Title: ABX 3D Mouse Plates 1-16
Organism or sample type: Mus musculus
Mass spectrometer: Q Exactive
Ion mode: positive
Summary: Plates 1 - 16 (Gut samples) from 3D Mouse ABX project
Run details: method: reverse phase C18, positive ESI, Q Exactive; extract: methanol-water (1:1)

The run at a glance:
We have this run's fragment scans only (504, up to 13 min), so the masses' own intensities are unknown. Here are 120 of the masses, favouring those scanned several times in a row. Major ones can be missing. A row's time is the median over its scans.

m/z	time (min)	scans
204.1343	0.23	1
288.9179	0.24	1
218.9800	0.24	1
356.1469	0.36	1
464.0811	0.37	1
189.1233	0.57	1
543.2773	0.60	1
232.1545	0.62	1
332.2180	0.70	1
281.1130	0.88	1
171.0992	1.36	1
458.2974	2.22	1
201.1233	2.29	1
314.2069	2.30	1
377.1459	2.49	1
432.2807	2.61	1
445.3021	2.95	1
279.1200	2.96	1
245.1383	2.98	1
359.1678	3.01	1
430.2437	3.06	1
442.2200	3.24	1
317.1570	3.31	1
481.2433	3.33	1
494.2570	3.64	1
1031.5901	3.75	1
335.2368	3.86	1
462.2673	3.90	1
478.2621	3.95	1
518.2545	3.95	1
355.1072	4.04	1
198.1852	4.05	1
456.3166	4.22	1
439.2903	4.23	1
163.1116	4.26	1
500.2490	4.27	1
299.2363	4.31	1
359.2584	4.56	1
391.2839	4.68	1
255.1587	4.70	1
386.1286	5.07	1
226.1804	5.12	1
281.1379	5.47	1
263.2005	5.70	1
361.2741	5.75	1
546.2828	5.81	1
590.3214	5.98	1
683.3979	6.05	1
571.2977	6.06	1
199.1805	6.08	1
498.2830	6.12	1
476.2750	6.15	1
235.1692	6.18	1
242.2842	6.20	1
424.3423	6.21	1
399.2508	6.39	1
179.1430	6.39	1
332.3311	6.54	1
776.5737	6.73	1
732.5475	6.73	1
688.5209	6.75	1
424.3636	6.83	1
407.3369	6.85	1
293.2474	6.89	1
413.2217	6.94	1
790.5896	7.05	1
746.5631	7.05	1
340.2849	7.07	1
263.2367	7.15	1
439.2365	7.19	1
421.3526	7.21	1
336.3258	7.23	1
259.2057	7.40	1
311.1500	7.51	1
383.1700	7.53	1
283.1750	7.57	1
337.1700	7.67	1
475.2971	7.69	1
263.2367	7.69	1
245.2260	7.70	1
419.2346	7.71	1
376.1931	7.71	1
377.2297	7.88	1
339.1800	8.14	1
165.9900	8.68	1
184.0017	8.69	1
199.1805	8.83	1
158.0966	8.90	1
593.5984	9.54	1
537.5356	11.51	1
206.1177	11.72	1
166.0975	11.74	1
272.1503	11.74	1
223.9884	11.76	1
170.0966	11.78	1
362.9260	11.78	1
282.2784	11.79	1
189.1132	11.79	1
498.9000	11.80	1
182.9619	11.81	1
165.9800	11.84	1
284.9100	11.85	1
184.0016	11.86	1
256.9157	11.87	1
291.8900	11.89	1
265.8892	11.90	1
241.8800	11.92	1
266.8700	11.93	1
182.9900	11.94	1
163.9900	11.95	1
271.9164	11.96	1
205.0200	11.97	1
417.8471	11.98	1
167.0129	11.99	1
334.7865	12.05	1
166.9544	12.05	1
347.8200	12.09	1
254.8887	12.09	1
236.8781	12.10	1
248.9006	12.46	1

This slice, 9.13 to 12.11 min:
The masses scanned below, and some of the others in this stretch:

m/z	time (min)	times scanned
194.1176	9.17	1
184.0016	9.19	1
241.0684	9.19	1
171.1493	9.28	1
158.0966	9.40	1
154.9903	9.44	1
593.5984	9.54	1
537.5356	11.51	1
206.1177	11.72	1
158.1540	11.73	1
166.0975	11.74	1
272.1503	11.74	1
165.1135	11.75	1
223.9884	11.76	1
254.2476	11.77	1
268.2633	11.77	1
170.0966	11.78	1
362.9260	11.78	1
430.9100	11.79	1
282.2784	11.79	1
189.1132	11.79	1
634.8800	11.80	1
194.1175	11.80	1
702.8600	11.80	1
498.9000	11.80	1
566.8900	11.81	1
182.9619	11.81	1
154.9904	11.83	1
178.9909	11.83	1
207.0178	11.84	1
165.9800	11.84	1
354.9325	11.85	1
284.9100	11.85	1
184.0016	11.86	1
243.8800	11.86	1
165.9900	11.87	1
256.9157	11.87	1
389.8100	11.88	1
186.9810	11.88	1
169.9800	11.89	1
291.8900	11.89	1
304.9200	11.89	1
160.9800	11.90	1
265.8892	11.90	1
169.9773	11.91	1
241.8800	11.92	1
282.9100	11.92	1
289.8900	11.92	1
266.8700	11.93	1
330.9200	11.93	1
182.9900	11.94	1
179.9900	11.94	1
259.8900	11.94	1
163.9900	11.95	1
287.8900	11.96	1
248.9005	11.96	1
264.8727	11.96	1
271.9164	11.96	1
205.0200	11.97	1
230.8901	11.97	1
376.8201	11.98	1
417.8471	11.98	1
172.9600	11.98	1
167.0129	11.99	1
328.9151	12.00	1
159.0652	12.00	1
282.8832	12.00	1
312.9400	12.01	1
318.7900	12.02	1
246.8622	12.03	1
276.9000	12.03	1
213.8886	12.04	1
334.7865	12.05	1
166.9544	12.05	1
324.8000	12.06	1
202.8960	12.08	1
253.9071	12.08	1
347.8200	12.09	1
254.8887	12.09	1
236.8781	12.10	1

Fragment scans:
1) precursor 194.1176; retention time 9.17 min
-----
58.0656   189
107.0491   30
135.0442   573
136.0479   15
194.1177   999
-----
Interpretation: [M]+ of C11H16NO2; best candidate, uncertain: (4-carboxyphenyl)methyl-trimethylazanium, C[N+](C)(C)Cc1ccc(C(=O)O)cc1.
Peak formulas, by exact mass:
  58.0656: C3H8N+ (C8H8O2 lost)
  107.0491: C7H7O+ (C4H9NO lost)
  135.0442: C8H7O2+ (C3H9N lost)
  194.1177: C11H16NO2+ (precursor)
Chance of each structure for C11H16NO2 [M]+:
  (4-carboxyphenyl)methyl-trimethylazanium, C[N+](C)(C)Cc1ccc(C(=O)O)cc1: 0.58
  (3-carboxyphenyl)methyl-trimethylazanium, C[N+](C)(C)Cc1cccc(C(=O)O)c1: 0.06
  not listed: 0.36

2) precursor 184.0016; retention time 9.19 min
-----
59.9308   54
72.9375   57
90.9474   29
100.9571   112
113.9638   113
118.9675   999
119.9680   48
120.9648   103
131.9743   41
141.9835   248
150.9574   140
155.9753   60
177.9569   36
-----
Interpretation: Reads as inorganic or metal-containing ion.

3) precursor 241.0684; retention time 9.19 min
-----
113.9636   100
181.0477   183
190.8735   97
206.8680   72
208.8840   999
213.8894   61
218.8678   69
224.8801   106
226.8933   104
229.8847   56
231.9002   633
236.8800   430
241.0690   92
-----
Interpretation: Composition C9H14NaO6+; not identified further. Some main peaks are unassigned, so the spectrum may be mixed.

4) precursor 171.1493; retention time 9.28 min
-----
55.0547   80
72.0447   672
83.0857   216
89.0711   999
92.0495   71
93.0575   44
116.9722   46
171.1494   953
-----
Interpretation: Ion C9H19N2O+, likely [M+H]+ of C9H18N2O; structure open.
Peak formulas, by exact mass:
  55.0547: C4H7+ (C5H12N2O lost)
  72.0447: C3H6NO+ (C6H13N lost)
  83.0857: C6H11+ (C3H8N2O lost)
  89.0711: C3H9N2O+ (C6H10 lost)
  92.0495: C6H6N+
  171.1494: C9H19N2O+ (precursor)
Chance of each structure for C9H18N2O [M+H]+:
  3-Cyclohexyl-1,1-dimethylurea, CN(C)C(=O)NC1CCCCC1: 0.28
  not listed: 0.72

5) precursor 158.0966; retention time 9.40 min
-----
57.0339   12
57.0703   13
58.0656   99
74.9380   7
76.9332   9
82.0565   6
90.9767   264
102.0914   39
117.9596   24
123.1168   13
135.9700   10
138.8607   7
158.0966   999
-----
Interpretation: No annotation.

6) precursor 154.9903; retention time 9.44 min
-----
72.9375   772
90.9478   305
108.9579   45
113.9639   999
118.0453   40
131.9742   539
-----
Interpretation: Reads as inorganic or metal-containing ion.

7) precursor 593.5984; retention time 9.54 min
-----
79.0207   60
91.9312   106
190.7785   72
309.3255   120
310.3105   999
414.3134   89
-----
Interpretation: [M+H]+ of C38H76N2O2; a weak lead is CCCCCCCCCCCCCCCCCC(=O)NCCNC(=O)CCCCCCCCCCCCCCCCC or something close to it.
Peak formulas, by exact mass:
  309.3255: C20H41N2+
  310.3105: C20H40NO+

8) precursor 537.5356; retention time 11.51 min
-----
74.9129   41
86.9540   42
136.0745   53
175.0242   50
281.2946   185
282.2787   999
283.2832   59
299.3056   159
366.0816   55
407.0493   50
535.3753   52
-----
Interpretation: [M+H]+ of C34H68N2O2; a weak lead is N-[2-(hexadecanoylamino)ethyl]hexadecanamide, CCCCCCCCCCCCCCCC(=O)NCCNC(=O)CCCCCCCCCCCCCCC or something close to it. Class: Fatty Acyls.
Peak formulas, by exact mass:
  281.2946: C18H37N2+
  282.2787: C18H36NO+
  299.3056: C18H39N2O+

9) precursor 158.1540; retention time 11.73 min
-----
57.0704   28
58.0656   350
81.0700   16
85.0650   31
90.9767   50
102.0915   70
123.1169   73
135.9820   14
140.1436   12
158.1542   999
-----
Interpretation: [M+H]+ of C9H19NO, probably 2,2,6,6-Tetramethyl-4-piperidinol, CC1(C)CC(O)CC(C)(C)N1.
Peak formulas, by exact mass:
  57.0704: C4H9+ (C5H11NO lost)
  58.0656: C3H8N+ (C6H12O lost)
  81.0700: C6H9+
  85.0650: C5H9O+ (C4H11N lost)
  102.0915: C5H12NO+ (C4H8 lost)
  123.1169: C9H15+ (H2O + NH3 lost)
  158.1542: C9H20NO+ (precursor)
Chance of each structure for C9H19NO [M+H]+:
  2,2,6,6-Tetramethyl-4-piperidinol, CC1(C)CC(O)CC(C)(C)N1: 0.77
  not listed: 0.23

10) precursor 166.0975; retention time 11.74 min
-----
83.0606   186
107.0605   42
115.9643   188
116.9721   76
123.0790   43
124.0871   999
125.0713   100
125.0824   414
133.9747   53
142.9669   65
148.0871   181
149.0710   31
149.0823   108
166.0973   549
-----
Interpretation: Ion C8H12N3O+, likely [M+H]+ of C8H11N3O; structure open.
Peak formulas, by exact mass:
  83.0606: C4H7N2+ (C4H5NO lost)
  107.0605: C6H7N2+ (C2H5NO lost)
  124.0871: C6H10N3+ (C2H2O lost)
  125.0713: C6H9N2O+ (C2H3N lost)
  148.0871: C8H10N3+ (H2O lost)
  166.0973: C8H12N3O+ (precursor)
Chance of each structure for C8H11N3O [M+H]+:
  N-(2,5-dimethylpyrimidin-4-yl)acetamide, CC(=O)Nc1nc(C)ncc1C (in silico): 0.09
  CC(=O)Nc1cnc(C)nc1C (in silico): 0.04
  CC(=O)Nc1nc(C)cnc1C (in silico): 0.04
  not listed: 0.83

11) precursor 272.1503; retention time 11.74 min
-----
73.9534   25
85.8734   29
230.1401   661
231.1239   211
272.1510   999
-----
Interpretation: Tentative composition C14H18N5O+. A better scan would help confirm this.
Peak formulas, by exact mass:
  230.1401: C12H16N5+ (C2H2O lost)
  231.1239: C12H15N4O+ (C2H3N lost)
  272.1510: C14H18N5O+ (precursor)

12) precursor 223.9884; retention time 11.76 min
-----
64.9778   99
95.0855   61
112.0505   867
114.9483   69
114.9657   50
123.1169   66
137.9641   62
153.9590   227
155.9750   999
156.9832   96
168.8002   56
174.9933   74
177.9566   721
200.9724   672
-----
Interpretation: Reads as inorganic or metal-containing ion.

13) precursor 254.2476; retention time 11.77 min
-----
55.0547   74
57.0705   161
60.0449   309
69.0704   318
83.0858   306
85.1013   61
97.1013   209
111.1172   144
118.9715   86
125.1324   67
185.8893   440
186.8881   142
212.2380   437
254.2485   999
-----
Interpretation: Composition C16H32NO+; not identified further.
Peak formulas, by exact mass:
  55.0547: C4H7+ (C12H25NO lost)
  57.0705: C4H9+ (C12H23NO lost)
  60.0449: C2H6NO+ (C14H26 lost)
  69.0704: C5H9+ (C11H23NO lost)
  83.0858: C6H11+ (C10H21NO lost)
  85.1013: C6H13+ (C10H19NO lost)
  97.1013: C7H13+ (C9H19NO lost)
  111.1172: C8H15+ (C8H17NO lost)
  125.1324: C9H17+ (C7H15NO lost)
  212.2380: C14H30N+ (C2H2O lost)
  254.2485: C16H32NO+ (precursor)
Chance of each structure:
  N-[(Z)-tetradec-9-enyl]acetamide, CCCCC=CCCCCCCCCNC(C)=O as [M+H]+: 0.18
  N-(3-hydroxytetradecan-2-yl)acetamide, CCCCCCCCCCCC(O)C(C)NC(C)=O as [M+H-H2O]+: 0.11
  not listed: 0.71

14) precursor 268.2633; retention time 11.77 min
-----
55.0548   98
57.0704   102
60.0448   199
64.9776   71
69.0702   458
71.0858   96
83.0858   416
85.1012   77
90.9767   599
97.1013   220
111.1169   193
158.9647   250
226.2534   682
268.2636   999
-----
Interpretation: Tentative composition C17H34NO+.
Peak formulas, by exact mass:
  55.0548: C4H7+
  57.0704: C4H9+
  60.0448: C2H6NO+
  69.0702: C5H9+ (C12H25NO lost)
  71.0858: C5H11+ (C12H23NO lost)
  83.0858: C6H11+ (C11H23NO lost)
  85.1012: C6H13+ (C11H21NO lost)
  97.1013: C7H13+ (C10H21NO lost)
  111.1169: C8H15+ (C9H19NO lost)
  226.2534: C15H32N+ (C2H2O lost)
  268.2636: C17H34NO+ (precursor)

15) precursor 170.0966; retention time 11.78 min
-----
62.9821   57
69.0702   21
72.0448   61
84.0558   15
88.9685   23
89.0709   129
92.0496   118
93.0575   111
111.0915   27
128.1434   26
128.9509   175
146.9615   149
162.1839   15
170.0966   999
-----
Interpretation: Composition C12H12N+; not identified further.

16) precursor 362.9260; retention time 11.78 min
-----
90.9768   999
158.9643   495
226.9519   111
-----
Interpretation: Reads as salt cluster ion.

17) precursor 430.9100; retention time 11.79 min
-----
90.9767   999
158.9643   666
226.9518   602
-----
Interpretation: Reads as salt cluster ion.

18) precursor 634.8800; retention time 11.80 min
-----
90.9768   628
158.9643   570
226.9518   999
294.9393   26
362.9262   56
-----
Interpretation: Reads as salt cluster ion.

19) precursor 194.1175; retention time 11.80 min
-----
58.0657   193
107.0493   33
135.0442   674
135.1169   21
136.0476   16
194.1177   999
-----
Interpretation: [M]+ of C11H16NO2; best candidate, uncertain: (4-carboxyphenyl)methyl-trimethylazanium, C[N+](C)(C)Cc1ccc(C(=O)O)cc1.
Peak formulas, by exact mass:
  58.0657: C3H8N+ (C8H8O2 lost)
  107.0493: C7H7O+ (C4H9NO lost)
  135.0442: C8H7O2+ (C3H9N lost)
  194.1177: C11H16NO2+ (precursor)
Chance of each structure for C11H16NO2 [M]+:
  (4-carboxyphenyl)methyl-trimethylazanium, C[N+](C)(C)Cc1ccc(C(=O)O)cc1: 0.58
  (3-carboxyphenyl)methyl-trimethylazanium, C[N+](C)(C)Cc1cccc(C(=O)O)c1: 0.06
  not listed: 0.36

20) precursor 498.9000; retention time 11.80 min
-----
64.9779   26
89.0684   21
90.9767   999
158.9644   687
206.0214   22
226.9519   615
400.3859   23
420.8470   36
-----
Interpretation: Reads as salt cluster ion.

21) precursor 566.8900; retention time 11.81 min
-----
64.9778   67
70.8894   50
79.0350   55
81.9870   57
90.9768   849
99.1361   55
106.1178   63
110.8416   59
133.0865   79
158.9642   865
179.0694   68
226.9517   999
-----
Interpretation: Reads as salt cluster ion.

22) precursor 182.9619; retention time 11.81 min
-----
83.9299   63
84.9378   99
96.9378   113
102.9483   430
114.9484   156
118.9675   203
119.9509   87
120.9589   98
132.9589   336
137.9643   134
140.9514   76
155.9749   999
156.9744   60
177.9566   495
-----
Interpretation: Reads as inorganic or metal-containing ion.

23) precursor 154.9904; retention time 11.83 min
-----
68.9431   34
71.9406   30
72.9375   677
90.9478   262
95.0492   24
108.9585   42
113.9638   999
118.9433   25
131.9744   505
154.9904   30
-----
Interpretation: Reads as inorganic or metal-containing ion.

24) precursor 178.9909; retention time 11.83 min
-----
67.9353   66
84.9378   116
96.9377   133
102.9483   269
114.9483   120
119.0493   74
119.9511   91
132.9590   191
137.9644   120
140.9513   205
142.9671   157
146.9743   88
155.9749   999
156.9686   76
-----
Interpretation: Reads as inorganic or metal-containing ion.

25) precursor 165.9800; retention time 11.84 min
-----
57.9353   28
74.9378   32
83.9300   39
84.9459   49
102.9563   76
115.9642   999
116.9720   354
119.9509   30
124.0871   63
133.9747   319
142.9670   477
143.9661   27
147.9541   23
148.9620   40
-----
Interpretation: Reads as inorganic or metal-containing ion.

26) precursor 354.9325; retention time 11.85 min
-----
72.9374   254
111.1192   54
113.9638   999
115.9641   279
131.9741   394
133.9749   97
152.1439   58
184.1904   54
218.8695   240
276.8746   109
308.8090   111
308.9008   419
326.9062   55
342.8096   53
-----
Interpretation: Reads as inorganic or metal-containing ion.

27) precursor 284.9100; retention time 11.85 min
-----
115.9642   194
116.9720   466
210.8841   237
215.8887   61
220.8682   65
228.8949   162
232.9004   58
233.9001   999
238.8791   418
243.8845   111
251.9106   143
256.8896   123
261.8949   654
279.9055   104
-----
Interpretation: Reads as inorganic or metal-containing ion.

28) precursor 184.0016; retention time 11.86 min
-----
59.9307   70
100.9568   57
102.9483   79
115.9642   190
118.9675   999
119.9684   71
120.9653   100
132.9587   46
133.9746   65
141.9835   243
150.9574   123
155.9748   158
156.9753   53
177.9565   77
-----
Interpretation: Reads as inorganic or metal-containing ion.

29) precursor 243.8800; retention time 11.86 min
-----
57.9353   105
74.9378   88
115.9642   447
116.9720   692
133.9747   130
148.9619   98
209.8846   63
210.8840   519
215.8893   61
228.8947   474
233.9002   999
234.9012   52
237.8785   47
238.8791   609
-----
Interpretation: Reads as inorganic or metal-containing ion.

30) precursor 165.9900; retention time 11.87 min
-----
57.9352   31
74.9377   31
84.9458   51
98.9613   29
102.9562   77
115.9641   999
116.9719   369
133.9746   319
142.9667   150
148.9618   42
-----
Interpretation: Reads as inorganic or metal-containing ion.

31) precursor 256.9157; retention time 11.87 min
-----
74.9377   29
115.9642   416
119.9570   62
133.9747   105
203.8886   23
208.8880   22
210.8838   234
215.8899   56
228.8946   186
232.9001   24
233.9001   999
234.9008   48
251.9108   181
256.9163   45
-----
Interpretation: Reads as inorganic or metal-containing ion.

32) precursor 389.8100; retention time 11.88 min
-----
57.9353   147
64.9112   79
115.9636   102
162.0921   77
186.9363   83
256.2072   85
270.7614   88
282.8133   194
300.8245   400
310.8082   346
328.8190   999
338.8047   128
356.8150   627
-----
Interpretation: Reads as inorganic or metal-containing ion.

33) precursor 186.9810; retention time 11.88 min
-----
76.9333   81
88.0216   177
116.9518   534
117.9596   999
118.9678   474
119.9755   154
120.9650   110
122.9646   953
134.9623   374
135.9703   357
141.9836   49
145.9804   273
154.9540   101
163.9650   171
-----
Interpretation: Reads as inorganic or metal-containing ion.

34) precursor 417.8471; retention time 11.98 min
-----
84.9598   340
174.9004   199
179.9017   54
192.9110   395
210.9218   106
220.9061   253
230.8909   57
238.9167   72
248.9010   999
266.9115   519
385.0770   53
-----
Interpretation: Reads as inorganic or metal-containing ion.

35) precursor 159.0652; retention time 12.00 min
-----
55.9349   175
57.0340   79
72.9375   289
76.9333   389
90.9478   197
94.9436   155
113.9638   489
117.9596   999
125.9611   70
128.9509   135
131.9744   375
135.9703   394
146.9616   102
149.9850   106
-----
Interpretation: Reads as inorganic or metal-containing ion.

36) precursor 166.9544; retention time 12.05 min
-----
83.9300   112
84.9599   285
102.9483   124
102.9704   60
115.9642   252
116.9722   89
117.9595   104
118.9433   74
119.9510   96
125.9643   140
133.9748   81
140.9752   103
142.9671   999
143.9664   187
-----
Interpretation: Reads as inorganic or metal-containing ion.

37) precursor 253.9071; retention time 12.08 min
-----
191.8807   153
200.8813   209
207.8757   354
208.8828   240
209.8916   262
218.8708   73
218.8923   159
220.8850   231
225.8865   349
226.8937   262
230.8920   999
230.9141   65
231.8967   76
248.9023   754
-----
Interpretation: Reads as inorganic or metal-containing ion.

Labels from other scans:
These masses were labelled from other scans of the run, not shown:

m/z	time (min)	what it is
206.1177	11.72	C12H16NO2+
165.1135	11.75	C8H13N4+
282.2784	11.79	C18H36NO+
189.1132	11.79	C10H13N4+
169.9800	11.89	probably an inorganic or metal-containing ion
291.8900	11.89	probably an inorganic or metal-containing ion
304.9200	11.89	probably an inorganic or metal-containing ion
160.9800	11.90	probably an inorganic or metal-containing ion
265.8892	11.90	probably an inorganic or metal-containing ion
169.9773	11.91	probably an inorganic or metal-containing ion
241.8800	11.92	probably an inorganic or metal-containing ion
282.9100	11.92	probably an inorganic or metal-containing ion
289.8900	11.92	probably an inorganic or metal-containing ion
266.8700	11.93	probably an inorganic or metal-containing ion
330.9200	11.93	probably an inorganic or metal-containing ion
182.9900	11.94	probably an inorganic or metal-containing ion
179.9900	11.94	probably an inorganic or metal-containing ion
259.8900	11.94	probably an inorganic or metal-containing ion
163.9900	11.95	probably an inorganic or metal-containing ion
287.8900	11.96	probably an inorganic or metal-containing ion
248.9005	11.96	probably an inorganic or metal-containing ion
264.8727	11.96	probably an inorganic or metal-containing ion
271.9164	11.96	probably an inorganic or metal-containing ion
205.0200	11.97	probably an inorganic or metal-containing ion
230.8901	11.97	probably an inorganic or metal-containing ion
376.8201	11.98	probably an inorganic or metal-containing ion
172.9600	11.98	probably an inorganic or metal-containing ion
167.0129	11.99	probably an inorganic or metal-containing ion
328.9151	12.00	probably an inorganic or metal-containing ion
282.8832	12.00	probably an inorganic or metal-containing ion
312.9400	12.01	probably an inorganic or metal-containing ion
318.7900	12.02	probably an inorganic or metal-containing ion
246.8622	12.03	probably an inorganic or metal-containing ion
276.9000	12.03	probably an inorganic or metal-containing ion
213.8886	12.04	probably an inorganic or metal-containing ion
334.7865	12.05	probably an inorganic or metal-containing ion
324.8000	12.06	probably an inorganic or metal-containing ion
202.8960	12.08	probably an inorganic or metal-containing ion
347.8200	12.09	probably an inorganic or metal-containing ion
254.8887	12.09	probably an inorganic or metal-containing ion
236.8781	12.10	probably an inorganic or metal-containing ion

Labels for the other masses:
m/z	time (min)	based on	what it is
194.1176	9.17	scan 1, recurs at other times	tentatively (4-carboxyphenyl)methyl-trimethylazanium, C11H16NO2 [M]+, usually a lab contaminant (perhaps background, or a peak's tail)
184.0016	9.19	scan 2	probably an inorganic or metal-containing ion
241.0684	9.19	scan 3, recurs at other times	probably C9H14NaO6+ (the spectrum may be mixed) (perhaps background, or a peak's tail)
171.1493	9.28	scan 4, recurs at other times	probably C9H18N2O [M+H]+ (perhaps background, or a peak's tail)
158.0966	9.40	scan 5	not assigned
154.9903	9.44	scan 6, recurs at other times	probably an inorganic or metal-containing ion (perhaps background, or a peak's tail)
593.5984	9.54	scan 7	tentatively CCCCCCCCCCCCCCCCCC(=O)NCCNC(=O)CCCCCCCCCCCCCCCCC or an isomer, C38H76N2O2 [M+H]+, usually a lab contaminant
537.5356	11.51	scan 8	tentatively N-[2-(hexadecanoylamino)ethyl]hexadecanamide or an isomer, C34H68N2O2 [M+H]+, usually a lab contaminant
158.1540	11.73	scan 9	likely 2,2,6,6-Tetramethyl-4-piperidinol, C9H19NO [M+H]+, usually a lab contaminant
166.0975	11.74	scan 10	probably C8H11N3O [M+H]+
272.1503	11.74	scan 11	tentatively C14H18N5O+
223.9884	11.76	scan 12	probably an inorganic or metal-containing ion
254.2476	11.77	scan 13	C16H32NO+
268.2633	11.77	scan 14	tentatively C17H34NO+
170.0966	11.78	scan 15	probably C12H12N+
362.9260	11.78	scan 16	probably a salt cluster ion
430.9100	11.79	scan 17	probably a salt cluster ion
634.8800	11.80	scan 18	probably a salt cluster ion
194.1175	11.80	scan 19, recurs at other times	tentatively (4-carboxyphenyl)methyl-trimethylazanium, C11H16NO2 [M]+, usually a lab contaminant (perhaps background, or a peak's tail)
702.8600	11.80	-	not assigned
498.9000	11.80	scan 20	probably a salt cluster ion
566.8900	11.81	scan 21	probably a salt cluster ion
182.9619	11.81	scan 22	probably an inorganic or metal-containing ion
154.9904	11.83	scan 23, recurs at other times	probably an inorganic or metal-containing ion (perhaps background, or a peak's tail)
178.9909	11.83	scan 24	probably an inorganic or metal-containing ion
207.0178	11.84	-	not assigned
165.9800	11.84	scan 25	probably an inorganic or metal-containing ion
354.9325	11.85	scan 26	probably an inorganic or metal-containing ion
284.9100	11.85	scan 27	probably an inorganic or metal-containing ion
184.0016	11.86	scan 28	probably an inorganic or metal-containing ion
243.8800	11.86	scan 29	probably an inorganic or metal-containing ion
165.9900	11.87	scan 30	probably an inorganic or metal-containing ion
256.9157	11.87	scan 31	probably an inorganic or metal-containing ion
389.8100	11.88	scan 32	probably an inorganic or metal-containing ion
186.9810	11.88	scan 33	probably an inorganic or metal-containing ion
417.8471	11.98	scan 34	probably an inorganic or metal-containing ion
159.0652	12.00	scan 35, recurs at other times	probably an inorganic or metal-containing ion (perhaps background, or a peak's tail)
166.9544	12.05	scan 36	probably an inorganic or metal-containing ion
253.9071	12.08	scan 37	probably an inorganic or metal-containing ion